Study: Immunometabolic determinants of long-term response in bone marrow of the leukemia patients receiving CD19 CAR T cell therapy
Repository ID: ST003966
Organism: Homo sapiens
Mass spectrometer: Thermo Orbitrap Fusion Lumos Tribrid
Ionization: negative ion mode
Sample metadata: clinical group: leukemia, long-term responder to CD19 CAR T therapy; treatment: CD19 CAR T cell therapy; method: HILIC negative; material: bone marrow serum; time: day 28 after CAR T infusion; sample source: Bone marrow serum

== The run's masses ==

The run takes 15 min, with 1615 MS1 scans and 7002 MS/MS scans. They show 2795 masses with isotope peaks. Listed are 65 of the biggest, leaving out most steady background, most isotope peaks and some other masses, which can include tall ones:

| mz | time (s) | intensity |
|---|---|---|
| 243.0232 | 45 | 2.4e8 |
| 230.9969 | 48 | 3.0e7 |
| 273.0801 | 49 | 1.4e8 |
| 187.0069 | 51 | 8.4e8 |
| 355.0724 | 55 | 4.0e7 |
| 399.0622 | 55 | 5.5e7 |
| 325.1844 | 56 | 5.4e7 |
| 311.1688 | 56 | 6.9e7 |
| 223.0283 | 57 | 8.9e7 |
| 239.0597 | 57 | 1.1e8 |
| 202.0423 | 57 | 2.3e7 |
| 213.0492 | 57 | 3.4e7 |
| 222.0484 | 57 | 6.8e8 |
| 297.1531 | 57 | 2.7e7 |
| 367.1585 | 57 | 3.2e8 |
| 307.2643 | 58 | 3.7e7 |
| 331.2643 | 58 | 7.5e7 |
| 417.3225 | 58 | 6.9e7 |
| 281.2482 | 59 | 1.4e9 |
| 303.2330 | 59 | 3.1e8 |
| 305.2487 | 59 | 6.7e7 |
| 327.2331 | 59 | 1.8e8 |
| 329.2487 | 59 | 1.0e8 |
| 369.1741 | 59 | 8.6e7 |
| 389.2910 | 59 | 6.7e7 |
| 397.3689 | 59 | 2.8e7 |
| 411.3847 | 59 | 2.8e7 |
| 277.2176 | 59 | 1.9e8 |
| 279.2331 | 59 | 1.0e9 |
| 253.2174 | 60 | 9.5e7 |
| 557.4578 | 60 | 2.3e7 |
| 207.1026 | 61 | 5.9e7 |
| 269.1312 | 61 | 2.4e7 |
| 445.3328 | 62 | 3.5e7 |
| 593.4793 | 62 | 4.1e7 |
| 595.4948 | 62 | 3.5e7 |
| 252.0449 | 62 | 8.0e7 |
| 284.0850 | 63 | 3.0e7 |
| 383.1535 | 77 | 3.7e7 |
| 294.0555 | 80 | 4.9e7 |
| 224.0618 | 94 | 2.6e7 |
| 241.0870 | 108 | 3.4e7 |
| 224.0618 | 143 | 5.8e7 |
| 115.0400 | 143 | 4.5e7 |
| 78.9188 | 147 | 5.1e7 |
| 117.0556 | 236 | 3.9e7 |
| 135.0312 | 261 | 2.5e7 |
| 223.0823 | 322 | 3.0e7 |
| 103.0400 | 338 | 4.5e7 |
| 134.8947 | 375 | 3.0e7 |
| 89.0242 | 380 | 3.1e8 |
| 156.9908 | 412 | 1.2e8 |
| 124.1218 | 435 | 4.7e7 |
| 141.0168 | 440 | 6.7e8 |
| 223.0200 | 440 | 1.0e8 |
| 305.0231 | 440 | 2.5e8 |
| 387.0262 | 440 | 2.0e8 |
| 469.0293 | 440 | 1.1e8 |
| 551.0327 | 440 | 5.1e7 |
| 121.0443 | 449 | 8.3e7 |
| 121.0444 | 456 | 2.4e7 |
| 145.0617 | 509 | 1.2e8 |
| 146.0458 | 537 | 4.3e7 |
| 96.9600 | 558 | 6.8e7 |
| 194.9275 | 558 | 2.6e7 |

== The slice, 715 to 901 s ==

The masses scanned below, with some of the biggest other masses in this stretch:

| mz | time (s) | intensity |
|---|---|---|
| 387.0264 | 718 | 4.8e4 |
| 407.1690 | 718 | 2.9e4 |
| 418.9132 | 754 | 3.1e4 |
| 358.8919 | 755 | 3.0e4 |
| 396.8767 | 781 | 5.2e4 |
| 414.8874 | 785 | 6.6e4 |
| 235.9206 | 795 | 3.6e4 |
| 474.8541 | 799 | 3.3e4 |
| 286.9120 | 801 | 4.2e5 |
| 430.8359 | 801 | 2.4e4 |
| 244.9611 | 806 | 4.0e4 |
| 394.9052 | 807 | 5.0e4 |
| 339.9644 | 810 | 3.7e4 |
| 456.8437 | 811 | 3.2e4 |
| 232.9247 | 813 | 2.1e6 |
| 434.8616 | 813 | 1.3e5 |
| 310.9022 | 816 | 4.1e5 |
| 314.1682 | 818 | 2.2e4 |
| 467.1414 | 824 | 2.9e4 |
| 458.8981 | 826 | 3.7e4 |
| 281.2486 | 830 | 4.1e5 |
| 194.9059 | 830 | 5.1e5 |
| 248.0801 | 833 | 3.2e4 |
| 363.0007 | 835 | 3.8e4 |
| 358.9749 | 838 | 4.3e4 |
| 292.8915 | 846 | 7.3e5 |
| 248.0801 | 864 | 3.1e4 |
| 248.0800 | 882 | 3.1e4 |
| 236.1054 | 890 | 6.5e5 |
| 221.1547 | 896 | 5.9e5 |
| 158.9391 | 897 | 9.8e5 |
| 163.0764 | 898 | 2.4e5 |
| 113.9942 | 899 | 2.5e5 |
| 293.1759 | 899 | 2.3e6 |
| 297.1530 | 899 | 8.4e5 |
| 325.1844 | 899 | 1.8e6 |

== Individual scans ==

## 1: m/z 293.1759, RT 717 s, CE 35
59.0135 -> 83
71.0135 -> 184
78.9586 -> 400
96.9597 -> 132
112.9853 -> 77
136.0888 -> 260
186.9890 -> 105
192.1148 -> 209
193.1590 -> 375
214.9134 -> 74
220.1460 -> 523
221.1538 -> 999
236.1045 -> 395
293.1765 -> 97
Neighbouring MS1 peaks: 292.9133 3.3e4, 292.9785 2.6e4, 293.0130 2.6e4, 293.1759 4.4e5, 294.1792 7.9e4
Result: Peaks explained: 221.1538 C14H21O2-, 193.1590 C13H21O-, 71.0135 C3H3O2-, 59.0135 C2H3O2-. Ion C17H25O4-, likely [M-H]- of C17H26O4; structure open.

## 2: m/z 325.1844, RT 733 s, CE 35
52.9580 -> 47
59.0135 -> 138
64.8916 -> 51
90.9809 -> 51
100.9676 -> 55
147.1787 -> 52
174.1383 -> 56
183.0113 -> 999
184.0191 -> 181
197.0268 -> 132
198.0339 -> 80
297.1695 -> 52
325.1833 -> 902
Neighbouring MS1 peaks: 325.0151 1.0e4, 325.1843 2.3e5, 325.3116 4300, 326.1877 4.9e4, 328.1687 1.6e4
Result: Fragments: 197.0268 C9H9O3S-, 183.0113 C8H7O3S-, 59.0135 C2H3O2-. [M-H]- of C18H30O3S; a weak lead is 4-dodecan-6-ylbenzenesulfonic acid, CCCCCCC(CCCCC)c1ccc(S(=O)(=O)O)cc1 or something close to it. Likely class: Benzene and substituted derivatives.

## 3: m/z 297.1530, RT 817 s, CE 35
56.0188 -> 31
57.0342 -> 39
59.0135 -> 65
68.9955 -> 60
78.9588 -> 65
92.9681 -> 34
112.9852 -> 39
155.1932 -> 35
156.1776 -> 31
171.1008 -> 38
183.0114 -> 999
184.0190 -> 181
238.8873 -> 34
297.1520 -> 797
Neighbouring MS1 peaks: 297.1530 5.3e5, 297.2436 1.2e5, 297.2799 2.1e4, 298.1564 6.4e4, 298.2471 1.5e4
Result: Ion C16H25O3S-, likely [M-H]- of C16H26O3S; structure open. Likely class: Benzene and substituted derivatives.

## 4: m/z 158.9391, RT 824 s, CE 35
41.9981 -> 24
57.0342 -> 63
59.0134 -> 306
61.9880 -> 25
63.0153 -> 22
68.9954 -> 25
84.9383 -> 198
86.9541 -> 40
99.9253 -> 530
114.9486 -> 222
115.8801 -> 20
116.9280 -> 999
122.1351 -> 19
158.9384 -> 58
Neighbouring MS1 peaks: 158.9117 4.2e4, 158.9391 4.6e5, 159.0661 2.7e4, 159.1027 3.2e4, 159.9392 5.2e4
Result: Reads as inorganic or metal-containing ion.

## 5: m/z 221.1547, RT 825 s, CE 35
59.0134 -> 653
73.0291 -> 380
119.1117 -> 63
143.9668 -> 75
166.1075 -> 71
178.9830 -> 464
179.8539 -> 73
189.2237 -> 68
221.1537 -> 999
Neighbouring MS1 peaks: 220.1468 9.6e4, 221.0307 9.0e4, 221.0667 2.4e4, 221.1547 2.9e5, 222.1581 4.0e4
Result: Tentative composition C14H21O2-. This spectrum alone may not be enough to confirm it.

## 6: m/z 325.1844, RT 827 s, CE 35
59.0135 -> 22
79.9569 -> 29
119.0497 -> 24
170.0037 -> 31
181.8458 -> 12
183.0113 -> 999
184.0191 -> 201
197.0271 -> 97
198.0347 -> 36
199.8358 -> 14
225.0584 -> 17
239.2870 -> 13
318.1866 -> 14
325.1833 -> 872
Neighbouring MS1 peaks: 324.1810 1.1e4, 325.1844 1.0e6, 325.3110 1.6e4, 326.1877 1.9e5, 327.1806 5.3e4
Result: [M-H]- of C18H30O3S; a weak lead is 4-dodecan-6-ylbenzenesulfonic acid, CCCCCCC(CCCCC)c1ccc(S(=O)(=O)O)cc1 or something close to it. Likely class: Benzene and substituted derivatives.

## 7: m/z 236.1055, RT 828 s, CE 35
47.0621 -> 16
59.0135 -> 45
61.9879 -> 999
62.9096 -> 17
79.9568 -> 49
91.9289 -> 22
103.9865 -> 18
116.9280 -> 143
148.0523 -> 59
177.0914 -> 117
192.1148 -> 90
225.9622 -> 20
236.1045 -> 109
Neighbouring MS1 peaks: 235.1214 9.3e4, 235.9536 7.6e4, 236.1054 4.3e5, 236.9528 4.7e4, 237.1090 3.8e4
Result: Candidate ion formulas, none certain: C9H19NO4P- 0.20. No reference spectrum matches.

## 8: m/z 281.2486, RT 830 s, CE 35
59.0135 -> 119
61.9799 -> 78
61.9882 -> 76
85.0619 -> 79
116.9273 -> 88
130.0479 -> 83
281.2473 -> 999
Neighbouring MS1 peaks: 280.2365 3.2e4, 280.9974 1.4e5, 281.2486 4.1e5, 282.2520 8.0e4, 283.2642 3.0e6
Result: Tentative composition C18H33O2-.

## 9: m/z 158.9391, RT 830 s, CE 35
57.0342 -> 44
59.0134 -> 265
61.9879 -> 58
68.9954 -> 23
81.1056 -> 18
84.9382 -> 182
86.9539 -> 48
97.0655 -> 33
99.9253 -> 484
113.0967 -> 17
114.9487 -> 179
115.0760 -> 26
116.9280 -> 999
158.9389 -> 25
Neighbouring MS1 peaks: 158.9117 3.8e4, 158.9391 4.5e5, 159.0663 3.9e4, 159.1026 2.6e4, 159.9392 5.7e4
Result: Reads as inorganic or metal-containing ion.

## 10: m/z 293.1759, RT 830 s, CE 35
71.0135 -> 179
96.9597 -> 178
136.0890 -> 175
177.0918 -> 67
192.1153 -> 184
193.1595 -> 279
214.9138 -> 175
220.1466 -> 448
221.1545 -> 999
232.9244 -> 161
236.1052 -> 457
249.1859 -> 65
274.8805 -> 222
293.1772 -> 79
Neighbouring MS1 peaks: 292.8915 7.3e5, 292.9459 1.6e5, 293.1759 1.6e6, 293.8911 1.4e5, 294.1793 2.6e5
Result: Likely CC(C)(C)C1=CC(O)(CCC(=O)O)C=C(C(C)(C)C)C1=O or a close isomer (C17H26O4, [M-H]-). Likely class: Prenol lipids.
Ranked candidates for C17H26O4 [M-H]-: CC(C)(C)C1=CC(O)(CCC(=O)O)C=C(C(C)(C)C)C1=O (0.44); something else (0.56)

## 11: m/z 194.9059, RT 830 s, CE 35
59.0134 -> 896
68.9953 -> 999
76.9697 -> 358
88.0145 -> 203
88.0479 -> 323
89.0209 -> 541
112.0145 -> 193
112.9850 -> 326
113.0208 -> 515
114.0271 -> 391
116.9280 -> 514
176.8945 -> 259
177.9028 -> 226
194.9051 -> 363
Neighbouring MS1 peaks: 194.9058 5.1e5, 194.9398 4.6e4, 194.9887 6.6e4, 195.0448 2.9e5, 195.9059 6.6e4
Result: Precursor loses H2O to 176.8945. No confident formula. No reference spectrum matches.

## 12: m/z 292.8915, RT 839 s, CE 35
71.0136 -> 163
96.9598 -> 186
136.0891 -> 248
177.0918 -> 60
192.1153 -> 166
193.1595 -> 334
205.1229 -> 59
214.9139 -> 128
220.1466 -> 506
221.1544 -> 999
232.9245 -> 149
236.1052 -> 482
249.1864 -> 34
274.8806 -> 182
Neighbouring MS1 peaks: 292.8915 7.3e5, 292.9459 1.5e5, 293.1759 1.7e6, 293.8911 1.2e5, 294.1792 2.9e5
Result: By mass alone: 71.0136 C3H3O2-. No confident formula. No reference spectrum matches. The spectrum may be mixed.

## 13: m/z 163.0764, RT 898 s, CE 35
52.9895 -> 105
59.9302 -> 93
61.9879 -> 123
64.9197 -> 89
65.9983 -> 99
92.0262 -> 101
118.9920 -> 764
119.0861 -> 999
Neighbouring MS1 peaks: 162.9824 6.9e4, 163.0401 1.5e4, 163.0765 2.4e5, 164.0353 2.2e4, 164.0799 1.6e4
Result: Composition C10H11O2-; not identified further.

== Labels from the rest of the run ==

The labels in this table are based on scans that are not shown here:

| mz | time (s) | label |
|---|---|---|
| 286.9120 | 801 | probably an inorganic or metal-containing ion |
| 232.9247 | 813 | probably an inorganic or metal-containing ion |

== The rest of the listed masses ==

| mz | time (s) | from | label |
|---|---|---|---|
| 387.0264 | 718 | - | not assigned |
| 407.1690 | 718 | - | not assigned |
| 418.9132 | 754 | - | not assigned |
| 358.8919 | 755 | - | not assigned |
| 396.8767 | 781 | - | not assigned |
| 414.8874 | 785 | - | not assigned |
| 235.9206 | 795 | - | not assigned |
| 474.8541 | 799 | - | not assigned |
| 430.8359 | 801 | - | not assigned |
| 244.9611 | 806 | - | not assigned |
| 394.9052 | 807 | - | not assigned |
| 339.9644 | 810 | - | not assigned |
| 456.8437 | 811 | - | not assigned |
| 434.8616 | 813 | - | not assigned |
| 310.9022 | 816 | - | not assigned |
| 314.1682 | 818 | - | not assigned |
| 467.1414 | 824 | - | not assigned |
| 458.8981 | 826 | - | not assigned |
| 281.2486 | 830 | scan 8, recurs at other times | tentatively C18H33O2- (perhaps background, or a peak's tail) |
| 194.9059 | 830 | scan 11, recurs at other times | not assigned (perhaps background, or a peak's tail) |
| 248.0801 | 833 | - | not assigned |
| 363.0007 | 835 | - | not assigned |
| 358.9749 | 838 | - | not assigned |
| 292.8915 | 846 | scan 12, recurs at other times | not assigned (perhaps background, or a peak's tail) |
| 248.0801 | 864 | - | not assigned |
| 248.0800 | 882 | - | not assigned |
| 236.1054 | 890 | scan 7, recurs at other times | not assigned (perhaps background, or a peak's tail) |
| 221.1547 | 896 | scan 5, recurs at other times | tentatively C14H21O2- (perhaps background, or a peak's tail) |
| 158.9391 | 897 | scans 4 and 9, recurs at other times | probably an inorganic or metal-containing ion (perhaps background, or a peak's tail) |
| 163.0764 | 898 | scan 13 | C10H11O2- |
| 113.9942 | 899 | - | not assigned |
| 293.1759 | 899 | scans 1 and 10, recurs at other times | likely CC(C)(C)C1=CC(O)(CCC(=O)O)C=C(C(C)(C)C)C1=O or an isomer, C17H26O4 [M-H]-, usually a lab contaminant (perhaps background, or a peak's tail) |
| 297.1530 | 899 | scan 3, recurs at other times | probably C16H26O3S [M-H]- (perhaps background, or a peak's tail) |
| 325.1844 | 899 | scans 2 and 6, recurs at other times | tentatively 4-dodecan-6-ylbenzenesulfonic acid or an isomer, C18H30O3S [M-H]-, usually a lab contaminant (perhaps background, or a peak's tail) |